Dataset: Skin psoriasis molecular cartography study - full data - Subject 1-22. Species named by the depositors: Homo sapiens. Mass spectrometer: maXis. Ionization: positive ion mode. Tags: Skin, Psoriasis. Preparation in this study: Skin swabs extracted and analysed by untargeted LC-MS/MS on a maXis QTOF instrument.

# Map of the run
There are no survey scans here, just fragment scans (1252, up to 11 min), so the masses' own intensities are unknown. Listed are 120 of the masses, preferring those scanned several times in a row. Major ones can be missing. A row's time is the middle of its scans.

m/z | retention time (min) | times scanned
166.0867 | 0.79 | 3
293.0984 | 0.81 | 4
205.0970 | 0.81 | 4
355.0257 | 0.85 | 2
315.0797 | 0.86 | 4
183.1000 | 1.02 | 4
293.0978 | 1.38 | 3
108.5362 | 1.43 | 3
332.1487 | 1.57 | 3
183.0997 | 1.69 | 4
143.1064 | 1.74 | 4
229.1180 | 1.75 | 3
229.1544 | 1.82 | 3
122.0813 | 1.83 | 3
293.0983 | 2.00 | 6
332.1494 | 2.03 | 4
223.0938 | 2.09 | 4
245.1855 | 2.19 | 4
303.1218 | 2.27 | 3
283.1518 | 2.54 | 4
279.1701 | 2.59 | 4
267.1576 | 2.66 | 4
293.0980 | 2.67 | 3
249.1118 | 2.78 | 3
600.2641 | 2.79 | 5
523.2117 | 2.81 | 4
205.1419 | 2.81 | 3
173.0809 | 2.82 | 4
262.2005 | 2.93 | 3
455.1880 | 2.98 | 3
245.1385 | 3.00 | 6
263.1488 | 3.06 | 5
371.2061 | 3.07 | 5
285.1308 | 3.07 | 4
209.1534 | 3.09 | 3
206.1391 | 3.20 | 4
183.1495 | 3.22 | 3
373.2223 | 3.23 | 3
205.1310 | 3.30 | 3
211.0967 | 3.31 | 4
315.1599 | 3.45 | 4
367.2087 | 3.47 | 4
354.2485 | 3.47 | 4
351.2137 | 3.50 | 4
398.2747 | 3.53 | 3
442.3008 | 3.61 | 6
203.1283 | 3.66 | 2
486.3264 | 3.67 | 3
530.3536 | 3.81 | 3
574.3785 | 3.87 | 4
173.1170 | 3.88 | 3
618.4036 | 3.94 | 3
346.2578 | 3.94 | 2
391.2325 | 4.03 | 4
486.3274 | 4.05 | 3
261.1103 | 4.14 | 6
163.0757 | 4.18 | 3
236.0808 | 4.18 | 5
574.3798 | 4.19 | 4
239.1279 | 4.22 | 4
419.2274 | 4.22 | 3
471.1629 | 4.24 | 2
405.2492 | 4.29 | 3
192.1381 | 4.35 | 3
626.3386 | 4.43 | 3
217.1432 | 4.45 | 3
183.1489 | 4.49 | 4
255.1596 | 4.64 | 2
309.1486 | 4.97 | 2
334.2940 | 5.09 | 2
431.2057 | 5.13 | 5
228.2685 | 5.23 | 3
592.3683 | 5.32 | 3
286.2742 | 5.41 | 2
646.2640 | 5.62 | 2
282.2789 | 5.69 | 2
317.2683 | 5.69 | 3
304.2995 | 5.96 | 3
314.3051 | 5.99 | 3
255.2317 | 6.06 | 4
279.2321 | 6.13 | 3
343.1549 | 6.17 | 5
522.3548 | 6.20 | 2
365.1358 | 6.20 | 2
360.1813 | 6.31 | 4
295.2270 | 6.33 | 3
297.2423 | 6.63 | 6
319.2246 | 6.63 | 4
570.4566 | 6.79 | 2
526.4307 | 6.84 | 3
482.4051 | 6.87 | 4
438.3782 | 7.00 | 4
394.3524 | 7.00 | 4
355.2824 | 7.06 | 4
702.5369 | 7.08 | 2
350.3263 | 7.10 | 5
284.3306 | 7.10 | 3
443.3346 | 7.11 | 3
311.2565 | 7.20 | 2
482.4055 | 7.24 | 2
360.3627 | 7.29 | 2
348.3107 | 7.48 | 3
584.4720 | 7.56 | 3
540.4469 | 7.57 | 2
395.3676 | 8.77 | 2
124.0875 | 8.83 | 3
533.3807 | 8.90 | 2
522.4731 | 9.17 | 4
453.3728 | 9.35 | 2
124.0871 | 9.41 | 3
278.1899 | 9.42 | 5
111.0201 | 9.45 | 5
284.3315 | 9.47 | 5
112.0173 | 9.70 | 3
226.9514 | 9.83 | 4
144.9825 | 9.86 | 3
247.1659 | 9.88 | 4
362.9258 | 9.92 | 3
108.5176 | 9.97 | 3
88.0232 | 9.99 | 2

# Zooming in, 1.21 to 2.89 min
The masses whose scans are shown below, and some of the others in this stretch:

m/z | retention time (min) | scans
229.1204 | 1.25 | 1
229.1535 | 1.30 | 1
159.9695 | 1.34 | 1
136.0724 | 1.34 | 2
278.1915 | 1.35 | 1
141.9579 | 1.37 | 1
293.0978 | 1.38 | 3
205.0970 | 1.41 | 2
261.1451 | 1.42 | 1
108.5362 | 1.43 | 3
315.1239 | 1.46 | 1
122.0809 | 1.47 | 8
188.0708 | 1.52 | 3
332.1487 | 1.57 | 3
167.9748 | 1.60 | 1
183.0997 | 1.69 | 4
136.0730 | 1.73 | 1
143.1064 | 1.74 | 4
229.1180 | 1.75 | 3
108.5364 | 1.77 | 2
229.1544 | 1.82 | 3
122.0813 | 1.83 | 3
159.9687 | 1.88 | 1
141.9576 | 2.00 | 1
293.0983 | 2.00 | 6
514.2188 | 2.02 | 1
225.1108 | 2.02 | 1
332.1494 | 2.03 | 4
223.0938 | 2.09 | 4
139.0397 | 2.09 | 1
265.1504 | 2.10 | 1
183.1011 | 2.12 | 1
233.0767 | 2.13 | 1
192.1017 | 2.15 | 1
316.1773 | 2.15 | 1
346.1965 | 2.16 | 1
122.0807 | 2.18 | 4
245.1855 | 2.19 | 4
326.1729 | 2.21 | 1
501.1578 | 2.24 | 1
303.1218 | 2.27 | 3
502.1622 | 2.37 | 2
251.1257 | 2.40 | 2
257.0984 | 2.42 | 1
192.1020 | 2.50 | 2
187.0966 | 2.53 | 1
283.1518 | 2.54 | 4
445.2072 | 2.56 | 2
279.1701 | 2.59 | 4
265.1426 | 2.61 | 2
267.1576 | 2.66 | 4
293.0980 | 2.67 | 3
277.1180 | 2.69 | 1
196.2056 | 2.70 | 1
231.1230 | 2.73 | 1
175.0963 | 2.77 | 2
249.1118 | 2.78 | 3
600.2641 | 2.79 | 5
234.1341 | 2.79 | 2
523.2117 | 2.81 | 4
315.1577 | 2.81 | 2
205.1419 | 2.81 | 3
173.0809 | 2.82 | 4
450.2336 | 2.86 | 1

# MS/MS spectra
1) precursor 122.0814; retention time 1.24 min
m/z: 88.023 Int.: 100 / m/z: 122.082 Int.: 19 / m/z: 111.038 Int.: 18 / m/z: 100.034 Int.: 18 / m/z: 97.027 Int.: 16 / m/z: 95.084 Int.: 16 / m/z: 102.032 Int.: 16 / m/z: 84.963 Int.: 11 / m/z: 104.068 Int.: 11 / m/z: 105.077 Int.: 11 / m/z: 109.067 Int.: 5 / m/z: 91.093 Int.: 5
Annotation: Best ion formula, uncertain: C4H12NO3+. A better scan would help confirm this. Some main peaks are unassigned, so the spectrum may be mixed.

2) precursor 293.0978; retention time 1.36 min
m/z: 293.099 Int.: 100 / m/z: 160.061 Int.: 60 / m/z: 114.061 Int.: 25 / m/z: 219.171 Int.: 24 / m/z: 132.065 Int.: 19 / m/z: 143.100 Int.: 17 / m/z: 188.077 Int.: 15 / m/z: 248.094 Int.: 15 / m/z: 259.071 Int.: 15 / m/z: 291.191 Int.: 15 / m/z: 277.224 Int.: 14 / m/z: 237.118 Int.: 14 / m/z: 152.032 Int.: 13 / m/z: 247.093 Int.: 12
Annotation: [M+H]+ of C10H16N2O8; best candidate, uncertain: EDTA, O=C(O)CN(CCN(CC(=O)O)CC(=O)O)CC(=O)O.

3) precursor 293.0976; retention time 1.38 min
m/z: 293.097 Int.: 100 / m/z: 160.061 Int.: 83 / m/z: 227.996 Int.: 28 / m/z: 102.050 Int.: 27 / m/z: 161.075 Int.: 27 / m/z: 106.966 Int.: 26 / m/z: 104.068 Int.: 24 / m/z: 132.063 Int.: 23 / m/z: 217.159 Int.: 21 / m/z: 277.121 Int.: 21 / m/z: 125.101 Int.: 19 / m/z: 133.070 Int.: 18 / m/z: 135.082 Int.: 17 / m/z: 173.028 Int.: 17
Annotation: Likely EDTA, O=C(O)CN(CCN(CC(=O)O)CC(=O)O)CC(=O)O (C10H16N2O8, [M+H]+).

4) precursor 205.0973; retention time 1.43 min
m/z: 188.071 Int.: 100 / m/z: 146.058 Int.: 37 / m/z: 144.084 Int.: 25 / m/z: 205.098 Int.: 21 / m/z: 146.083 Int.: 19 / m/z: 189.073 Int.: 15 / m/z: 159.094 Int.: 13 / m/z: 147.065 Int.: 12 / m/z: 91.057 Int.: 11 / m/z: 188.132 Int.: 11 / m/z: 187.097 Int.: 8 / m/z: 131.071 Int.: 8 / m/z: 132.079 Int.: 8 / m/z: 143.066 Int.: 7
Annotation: Composition C11H13N2O2+; not identified further. A better scan would help confirm this.

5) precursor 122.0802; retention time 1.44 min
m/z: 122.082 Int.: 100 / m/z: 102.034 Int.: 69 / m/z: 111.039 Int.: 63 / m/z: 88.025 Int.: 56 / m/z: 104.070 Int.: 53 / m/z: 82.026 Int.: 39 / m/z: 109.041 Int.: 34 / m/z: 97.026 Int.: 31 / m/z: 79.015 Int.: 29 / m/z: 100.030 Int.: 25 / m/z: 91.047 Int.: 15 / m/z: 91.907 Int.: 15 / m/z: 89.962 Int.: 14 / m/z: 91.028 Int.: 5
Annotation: Best ion formula, uncertain: C4H12NO3+. A better scan would help confirm this. Some main peaks are unassigned, so the spectrum may be mixed.

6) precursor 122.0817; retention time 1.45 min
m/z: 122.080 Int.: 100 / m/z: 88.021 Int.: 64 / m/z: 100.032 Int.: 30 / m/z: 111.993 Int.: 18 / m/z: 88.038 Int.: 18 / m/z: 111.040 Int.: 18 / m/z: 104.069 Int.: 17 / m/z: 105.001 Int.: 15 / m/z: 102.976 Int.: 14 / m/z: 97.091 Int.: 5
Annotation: Best ion formula, uncertain: C4H12NO3+. A better scan would help confirm this. Some main peaks are unassigned, so the spectrum may be mixed.

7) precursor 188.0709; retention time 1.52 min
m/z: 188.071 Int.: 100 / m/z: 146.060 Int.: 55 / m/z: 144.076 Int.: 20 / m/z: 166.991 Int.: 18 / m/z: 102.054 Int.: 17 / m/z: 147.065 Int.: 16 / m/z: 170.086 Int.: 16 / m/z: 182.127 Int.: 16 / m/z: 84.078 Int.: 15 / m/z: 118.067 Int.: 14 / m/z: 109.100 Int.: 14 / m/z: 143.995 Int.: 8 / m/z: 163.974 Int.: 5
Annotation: Composition C11H10NO2+; not identified further.

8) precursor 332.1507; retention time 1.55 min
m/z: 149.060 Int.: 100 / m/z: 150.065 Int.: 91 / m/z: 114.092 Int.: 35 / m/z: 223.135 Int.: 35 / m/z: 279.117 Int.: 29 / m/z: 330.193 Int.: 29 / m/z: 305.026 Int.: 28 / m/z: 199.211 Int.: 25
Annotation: Best ion formula, uncertain: C18H22NO5+. A better scan would help confirm this. Some main peaks are unassigned, so the spectrum may be mixed.

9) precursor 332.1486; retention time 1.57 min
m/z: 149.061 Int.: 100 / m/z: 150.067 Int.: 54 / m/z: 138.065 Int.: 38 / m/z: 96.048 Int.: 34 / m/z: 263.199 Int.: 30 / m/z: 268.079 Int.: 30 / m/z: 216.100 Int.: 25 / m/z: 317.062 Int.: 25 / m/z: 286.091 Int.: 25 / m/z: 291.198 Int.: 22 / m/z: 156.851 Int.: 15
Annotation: Best ion formula, uncertain: C18H22NO5+. Some main peaks are unassigned, so the spectrum may be mixed.

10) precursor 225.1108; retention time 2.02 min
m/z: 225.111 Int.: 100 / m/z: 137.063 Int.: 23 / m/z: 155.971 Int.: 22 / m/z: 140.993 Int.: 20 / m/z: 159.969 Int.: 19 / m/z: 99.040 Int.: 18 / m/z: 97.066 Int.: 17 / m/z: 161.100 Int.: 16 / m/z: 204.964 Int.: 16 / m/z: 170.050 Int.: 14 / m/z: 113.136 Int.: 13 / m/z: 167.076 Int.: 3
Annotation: Best ion formula, uncertain: C10H18NaO4+. A better scan would help confirm this.

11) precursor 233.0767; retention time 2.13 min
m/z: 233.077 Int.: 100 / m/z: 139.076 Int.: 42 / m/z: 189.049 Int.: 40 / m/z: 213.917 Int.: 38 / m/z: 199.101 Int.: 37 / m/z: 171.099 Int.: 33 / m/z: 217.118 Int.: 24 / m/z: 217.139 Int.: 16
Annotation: Best ion formula, uncertain: C11H14NaO4+. This ion alone may not settle the call.

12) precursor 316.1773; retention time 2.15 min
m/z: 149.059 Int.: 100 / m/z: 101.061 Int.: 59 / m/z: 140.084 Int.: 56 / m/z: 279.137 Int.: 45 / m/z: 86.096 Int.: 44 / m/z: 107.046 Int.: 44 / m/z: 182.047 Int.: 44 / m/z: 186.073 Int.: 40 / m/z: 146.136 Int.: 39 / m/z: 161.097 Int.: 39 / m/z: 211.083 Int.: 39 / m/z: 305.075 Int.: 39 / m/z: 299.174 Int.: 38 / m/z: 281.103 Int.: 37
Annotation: Fragments with one fitting formula: 101.061 C5H9O2+, 86.096 C5H12N+.

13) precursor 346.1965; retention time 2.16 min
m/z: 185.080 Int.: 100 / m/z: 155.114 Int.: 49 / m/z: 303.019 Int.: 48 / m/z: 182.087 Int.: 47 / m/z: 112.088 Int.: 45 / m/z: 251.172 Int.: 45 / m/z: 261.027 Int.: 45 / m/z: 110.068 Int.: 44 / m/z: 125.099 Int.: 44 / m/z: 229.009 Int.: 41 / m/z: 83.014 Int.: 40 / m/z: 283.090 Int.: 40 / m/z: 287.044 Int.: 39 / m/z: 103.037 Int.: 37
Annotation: Fragments with one fitting formula: 83.014 C4H3O2+.

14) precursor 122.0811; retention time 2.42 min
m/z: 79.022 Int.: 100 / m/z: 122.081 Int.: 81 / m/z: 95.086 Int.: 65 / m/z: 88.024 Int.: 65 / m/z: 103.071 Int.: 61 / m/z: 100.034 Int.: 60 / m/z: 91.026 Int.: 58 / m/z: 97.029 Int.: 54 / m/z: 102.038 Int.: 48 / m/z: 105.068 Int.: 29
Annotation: Best ion formula, uncertain: C4H12NO3+. Some main peaks are unassigned, so the spectrum may be mixed.

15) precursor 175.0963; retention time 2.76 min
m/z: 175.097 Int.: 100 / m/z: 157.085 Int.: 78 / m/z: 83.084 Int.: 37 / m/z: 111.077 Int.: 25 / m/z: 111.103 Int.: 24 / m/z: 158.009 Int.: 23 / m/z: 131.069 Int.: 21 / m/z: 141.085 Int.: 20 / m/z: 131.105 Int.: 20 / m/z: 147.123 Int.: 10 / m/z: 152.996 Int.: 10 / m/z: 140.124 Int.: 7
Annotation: C8H15O4+; most likely C8H14O4 as [M+H]+. No structure assigned. Estimated probability 0.97.
Annotated peaks: 175.097 C8H15O4+ (precursor); 157.085 C8H13O3+ loss of H2O; 131.105 C7H15O2+ loss of CO2; 131.069 C6H11O3+ loss of C2H4O; 83.084 C6H11+ loss of C2H4O4
Ranked candidates for C8H14O4 [M+H]+: 0.26 Suberic acid, O=C(O)CCCCCCC(=O)O; 0.03 5,5-dihydroxy-2,4,4-trimethylpent-2-enoic acid, CC(=CC(C)(C)C(O)O)C(=O)O; 0.71 none of these

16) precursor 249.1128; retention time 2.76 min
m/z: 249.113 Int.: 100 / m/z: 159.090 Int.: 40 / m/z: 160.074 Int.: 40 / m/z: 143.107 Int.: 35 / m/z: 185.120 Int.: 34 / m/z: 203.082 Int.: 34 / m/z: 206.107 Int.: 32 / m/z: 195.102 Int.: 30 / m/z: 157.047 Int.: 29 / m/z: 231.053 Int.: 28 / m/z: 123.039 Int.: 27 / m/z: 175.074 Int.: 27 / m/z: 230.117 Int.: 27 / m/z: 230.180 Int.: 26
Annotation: Best ion formula, uncertain: C14H17O4+. A better scan would help confirm this. Some main peaks are unassigned, so the spectrum may be mixed.

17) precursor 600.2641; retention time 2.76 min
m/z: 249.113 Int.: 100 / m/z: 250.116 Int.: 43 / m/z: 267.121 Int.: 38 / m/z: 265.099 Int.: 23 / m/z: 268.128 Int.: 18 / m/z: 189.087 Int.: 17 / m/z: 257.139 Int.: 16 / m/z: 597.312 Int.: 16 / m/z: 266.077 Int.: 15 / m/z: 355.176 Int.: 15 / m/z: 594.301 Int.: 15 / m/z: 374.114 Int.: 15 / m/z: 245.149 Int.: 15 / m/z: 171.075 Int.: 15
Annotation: [M+NH4]+ of C28H38O13; a weak lead is Lyoniresinol 9'-glucoside, COc1cc(C2c3c(cc(OC)c(O)c3OC)CC(CO)C2COC2OC(CO)C(O)C(O)C2O)cc(OC)c1O or something close to it. Estimated probability 0.52. Class: Lignan glycosides.
Annotated peaks: 355.176 C18H27O7+; 267.121 C14H19O5+; 266.077 C13H14O6+•; 257.139 C13H21O5+; 249.113 C14H17O4+
Ranked candidates for C28H38O13 [M+NH4]+: 0.32 Lyoniresinol 9'-glucoside, COc1cc(C2c3c(cc(OC)c(O)c3OC)CC(CO)C2COC2OC(CO)C(O)C(O)C2O)cc(OC)c1O; 0.12 5,5'-Dimethoxylariciresinol 4-O-glucoside, COc1cc(CC2COC(c3cc(OC)c(OC4OC(CO)C(O)C(O)C4O)c(OC)c3)C2CO)cc(OC)c1O; 0.06 COc1cc(C2c3c(cc(OC)c(OC)c3O)CC(COC3OC(CO)C(O)C(O)C3O)C2CO)cc(O)c1OC; 0.04 COc1cc(C(OC2OC(CO)C(O)C(O)C2O)C2Cc3c(cc(OC)c(O)c3OC)CC2CO)cc(OC)c1O; 0.46 none of these

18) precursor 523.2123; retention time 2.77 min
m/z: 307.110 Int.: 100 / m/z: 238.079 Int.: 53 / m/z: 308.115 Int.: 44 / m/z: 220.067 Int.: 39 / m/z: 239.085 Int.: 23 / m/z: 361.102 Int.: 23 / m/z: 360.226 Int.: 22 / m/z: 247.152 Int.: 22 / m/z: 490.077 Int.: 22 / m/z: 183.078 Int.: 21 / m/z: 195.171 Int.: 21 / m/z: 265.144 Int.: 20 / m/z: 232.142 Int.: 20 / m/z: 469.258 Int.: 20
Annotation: Unknown.

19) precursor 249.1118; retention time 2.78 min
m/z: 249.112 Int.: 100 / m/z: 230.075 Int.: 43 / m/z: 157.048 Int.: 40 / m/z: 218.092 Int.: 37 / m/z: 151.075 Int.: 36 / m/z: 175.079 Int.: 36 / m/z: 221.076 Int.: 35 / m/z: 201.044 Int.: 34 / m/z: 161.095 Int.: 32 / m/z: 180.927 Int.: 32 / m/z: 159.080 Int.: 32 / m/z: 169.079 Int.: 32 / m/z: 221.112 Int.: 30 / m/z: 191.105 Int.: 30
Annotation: Composition C14H17O4+; not identified further. A better scan would help confirm this. Some main peaks are unassigned, so the spectrum may be mixed.

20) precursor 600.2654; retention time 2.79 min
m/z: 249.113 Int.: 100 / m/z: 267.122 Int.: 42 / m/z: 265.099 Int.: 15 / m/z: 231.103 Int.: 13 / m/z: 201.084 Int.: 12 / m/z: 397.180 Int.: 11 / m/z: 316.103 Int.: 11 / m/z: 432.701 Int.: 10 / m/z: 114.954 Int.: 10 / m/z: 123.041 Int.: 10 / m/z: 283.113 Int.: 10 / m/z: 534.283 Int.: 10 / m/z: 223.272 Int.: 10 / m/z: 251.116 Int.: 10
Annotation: [M+NH4]+ of C28H38O13; probably Lyoniresinol 9'-glucoside, COc1cc(C2c3c(cc(OC)c(O)c3OC)CC(CO)C2COC2OC(CO)C(O)C(O)C2O)cc(OC)c1O or a near isomer. Estimated probability 0.90.
Annotated peaks: 316.103 C13H18NO8+; 283.113 C21H15O+; 267.122 C14H19O5+; 265.099 C21H13+; 249.113 C14H17O4+; 231.103 C17H13N+•
Ranked candidates for C28H38O13 [M+NH4]+: 0.10 Lyoniresinol 9'-glucoside, COc1cc(C2c3c(cc(OC)c(O)c3OC)CC(CO)C2COC2OC(CO)C(O)C(O)C2O)cc(OC)c1O; 0.05 COc1cc(C2c3c(cc(OC)c(OC)c3O)CC(COC3OC(CO)C(O)C(O)C3O)C2CO)cc(O)c1OC; 0.04 COc1cc(C2c3c(cc(OC)c(OC)c3O)CC(CO)C2COC2OC(CO)C(O)C(O)C2O)cc(OC)c1O; 0.81 none of these

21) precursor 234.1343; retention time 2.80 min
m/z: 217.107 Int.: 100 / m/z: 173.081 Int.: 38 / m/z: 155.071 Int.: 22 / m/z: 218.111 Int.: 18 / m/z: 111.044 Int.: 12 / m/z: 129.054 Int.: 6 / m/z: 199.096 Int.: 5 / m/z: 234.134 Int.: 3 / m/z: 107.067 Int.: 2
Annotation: Likely Lactone G (AA-DEG), O=C1CCCCC(=O)OCCOCCO1 (C10H16O5, [M+NH4]+). Estimated probability 0.87.
Annotated peaks: 234.134 C10H20NO5+ (precursor); 217.107 C10H17O5+ loss of NH3; 199.096 C10H15O4+ loss of H2O + NH3; 173.081 C8H13O4+ loss of C2H7NO; 129.054 C6H9O3+; 111.044 C6H7O2+
Ranked candidates for C10H16O5 [M+NH4]+: 0.87 Lactone G (AA-DEG), O=C1CCCCC(=O)OCCOCCO1; 0.13 none of these

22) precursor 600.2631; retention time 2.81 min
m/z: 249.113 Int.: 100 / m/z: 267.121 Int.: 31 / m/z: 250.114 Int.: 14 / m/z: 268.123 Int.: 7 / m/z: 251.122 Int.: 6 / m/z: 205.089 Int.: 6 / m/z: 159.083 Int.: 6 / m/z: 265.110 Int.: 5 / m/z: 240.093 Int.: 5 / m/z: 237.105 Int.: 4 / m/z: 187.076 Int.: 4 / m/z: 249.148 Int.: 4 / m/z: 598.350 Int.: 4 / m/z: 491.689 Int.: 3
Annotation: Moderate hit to Lyoniresinol 9'-glucoside, COc1cc(C2c3c(cc(OC)c(O)c3OC)CC(CO)C2COC2OC(CO)C(O)C(O)C2O)cc(OC)c1O; C28H38O13 as [M+NH4]+. The formula is firmer than the structure. Ambiguous: COc1cc(C2c3cc(OC)c(OC4OC(CO)C(O)C(O)C4O)c(OC)c3CC(CO)C2CO)cc(OC)c1O fits too. Belongs to Lignans, neolignans and related compounds / Lignan glycosides.
Annotated peaks: 267.121 C14H19O5+; 249.113 C14H17O4+; 187.076 C12H11O2+

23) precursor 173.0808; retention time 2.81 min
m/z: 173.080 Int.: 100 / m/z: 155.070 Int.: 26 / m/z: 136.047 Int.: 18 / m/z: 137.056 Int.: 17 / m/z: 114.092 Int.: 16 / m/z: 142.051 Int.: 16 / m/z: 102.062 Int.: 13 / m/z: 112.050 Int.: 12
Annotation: Best ion formula, uncertain: C8H13O4+. May be an in-source fragment.

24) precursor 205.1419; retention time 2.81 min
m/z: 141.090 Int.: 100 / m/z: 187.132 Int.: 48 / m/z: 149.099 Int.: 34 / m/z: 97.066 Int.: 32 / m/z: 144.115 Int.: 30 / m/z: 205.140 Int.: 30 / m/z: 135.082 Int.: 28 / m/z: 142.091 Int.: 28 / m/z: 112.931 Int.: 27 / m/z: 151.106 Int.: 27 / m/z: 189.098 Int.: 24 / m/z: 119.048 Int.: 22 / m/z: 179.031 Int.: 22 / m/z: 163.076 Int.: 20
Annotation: Composition C10H21O4+; not identified further. A better scan would help confirm this. Some main peaks are unassigned, so the spectrum may be mixed.

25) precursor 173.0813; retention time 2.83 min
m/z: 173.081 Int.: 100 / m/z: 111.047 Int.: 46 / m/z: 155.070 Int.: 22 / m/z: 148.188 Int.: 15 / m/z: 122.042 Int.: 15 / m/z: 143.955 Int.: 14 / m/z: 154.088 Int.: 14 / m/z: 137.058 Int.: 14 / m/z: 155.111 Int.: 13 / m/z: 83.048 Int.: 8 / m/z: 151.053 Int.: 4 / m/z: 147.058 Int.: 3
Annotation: Best ion formula, uncertain: C8H13O4+. May be an in-source fragment.

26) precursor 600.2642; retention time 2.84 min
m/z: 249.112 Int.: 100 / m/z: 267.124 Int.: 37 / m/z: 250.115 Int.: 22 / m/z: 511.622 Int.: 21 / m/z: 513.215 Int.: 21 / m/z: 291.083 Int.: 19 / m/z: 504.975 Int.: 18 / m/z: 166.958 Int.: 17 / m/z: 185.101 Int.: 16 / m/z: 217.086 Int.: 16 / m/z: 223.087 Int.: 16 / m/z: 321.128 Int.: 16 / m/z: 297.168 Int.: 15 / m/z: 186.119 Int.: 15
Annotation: [M+NH4]+ of C28H38O13; a weak lead is Lyoniresinol 9'-glucoside, COc1cc(C2c3c(cc(OC)c(O)c3OC)CC(CO)C2COC2OC(CO)C(O)C(O)C2O)cc(OC)c1O or something close to it. Estimated probability 0.65. Class: Lignan glycosides.
Annotated peaks: 321.128 C24H17O+; 297.168 C16H25O5+; 267.124 C14H19O5+; 249.112 C14H17O4+; 217.086 C13H13O3+
Ranked candidates for C28H38O13 [M+NH4]+: 0.32 Lyoniresinol 9'-glucoside, COc1cc(C2c3c(cc(OC)c(O)c3OC)CC(CO)C2COC2OC(CO)C(O)C(O)C2O)cc(OC)c1O; 0.07 5,5'-Dimethoxylariciresinol 4-O-glucoside, COc1cc(CC2COC(c3cc(OC)c(OC4OC(CO)C(O)C(O)C4O)c(OC)c3)C2CO)cc(OC)c1O; 0.06 COc1cc(C2c3c(cc(OC)c(OC)c3O)CC(CO)C2COC2OC(CO)C(O)C(O)C2O)cc(OC)c1O; 0.06 COc1cc(C2c3c(cc(OC)c(OC)c3O)CC(COC3OC(CO)C(O)C(O)C3O)C2CO)cc(O)c1OC; 0.03 Lyoniresinol 9-glucoside, COc1cc(C2c3c(cc(OC)c(O)c3OC)CC(COC3OC(CO)C(O)C(O)C3O)C2CO)cc(OC)c1O; 0.46 none of these

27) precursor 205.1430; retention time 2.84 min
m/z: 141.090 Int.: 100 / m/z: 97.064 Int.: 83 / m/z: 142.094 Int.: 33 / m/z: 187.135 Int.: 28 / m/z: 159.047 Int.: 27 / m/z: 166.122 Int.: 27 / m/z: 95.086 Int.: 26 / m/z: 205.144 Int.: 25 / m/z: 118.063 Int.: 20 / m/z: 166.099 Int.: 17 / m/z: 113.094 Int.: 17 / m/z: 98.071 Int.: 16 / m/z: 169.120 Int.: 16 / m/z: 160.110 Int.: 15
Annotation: C10H21O4+; most likely C10H20O4 as [M+H]+. No structure assigned. Estimated probability 0.88.
Annotated peaks: 205.144 C10H21O4+ (precursor); 141.090 C8H13O2+; 97.064 C6H9O+; 95.086 C7H11+

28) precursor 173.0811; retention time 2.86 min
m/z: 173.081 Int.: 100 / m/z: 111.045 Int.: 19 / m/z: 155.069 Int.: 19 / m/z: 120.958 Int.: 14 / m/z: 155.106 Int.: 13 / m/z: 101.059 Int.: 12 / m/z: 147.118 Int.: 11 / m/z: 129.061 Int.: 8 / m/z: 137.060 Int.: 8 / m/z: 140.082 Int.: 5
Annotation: Composition C8H13O4+; not identified further. May be an in-source fragment.

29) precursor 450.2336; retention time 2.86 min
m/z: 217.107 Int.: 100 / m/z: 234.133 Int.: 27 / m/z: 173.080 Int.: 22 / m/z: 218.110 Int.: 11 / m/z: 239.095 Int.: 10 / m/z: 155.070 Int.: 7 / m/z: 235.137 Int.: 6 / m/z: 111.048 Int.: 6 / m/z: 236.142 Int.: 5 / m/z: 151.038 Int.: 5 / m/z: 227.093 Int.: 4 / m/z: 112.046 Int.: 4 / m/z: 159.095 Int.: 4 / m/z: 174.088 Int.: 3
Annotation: Best ion formula, uncertain: C20H36NO10+. Estimated probability 0.57.
Annotated peaks: 236.142 C17H18N+; 234.133 C10H20NO5+; 217.107 C10H17O5+; 173.080 C8H13O4+; 155.070 C8H11O3+; 151.038 C8H7O3+

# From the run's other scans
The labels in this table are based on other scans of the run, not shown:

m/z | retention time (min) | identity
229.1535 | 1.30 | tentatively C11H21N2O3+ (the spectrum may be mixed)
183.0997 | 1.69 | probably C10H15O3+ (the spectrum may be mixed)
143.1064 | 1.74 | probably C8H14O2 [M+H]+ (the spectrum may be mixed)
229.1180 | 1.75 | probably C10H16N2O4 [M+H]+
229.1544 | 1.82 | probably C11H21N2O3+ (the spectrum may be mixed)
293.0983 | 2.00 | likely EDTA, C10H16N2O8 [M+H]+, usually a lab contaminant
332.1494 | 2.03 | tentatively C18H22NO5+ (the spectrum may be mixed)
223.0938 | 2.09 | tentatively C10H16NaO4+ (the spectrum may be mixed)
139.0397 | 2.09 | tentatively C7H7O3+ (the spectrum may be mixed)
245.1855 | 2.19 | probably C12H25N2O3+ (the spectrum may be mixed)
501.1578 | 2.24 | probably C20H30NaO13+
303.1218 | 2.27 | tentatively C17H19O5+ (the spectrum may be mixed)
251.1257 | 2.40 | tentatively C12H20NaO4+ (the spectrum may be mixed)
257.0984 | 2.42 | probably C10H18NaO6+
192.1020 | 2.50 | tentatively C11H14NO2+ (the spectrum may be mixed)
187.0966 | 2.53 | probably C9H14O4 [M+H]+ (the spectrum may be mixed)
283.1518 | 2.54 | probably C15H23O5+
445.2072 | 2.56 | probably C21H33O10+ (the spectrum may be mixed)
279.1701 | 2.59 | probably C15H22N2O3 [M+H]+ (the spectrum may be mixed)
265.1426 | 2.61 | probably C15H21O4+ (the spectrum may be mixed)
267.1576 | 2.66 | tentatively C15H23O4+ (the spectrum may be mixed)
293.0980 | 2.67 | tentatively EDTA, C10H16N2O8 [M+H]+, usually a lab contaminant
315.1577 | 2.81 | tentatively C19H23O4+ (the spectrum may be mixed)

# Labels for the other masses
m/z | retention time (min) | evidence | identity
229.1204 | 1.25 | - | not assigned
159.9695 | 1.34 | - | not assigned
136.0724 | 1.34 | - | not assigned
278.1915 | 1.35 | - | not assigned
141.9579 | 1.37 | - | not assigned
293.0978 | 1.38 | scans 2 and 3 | likely EDTA, C10H16N2O8 [M+H]+, usually a lab contaminant
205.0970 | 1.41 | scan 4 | probably C11H13N2O2+
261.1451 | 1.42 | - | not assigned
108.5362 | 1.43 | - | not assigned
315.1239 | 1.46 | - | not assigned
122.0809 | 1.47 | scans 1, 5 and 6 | tentatively C4H12NO3+ (the spectrum may be mixed)
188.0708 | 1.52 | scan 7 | probably C11H10NO2+
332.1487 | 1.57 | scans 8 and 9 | tentatively C18H22NO5+ (the spectrum may be mixed)
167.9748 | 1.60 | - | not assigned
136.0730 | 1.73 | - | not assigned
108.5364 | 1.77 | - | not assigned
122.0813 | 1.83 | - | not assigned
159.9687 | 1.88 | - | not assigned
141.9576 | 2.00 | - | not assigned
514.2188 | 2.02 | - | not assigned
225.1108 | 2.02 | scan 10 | tentatively C10H18NaO4+
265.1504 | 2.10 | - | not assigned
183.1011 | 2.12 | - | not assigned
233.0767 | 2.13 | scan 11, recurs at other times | tentatively C11H14NaO4+ (perhaps background, or a peak's tail)
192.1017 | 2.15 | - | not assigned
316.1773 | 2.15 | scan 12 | not assigned
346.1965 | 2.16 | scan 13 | not assigned
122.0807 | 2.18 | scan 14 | tentatively C4H12NO3+ (the spectrum may be mixed)
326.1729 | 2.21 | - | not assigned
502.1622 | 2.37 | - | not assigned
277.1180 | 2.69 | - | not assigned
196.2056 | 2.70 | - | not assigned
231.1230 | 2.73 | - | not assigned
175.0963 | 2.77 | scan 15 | probably C8H14O4 [M+H]+
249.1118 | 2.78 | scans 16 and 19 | tentatively C14H17O4+ (the spectrum may be mixed)
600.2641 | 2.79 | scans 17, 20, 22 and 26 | likely Lyoniresinol 9'-glucoside or an isomer, C28H38O13 [M+NH4]+
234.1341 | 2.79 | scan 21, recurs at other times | likely Lactone G (AA-DEG), C10H16O5 [M+NH4]+, usually a lab contaminant (perhaps background, or a peak's tail)
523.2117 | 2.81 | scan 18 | not assigned
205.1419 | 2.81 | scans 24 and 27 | probably C10H20O4 [M+H]+
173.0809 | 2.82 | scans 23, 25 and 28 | tentatively C8H13O4+
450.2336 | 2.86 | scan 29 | tentatively C20H36NO10+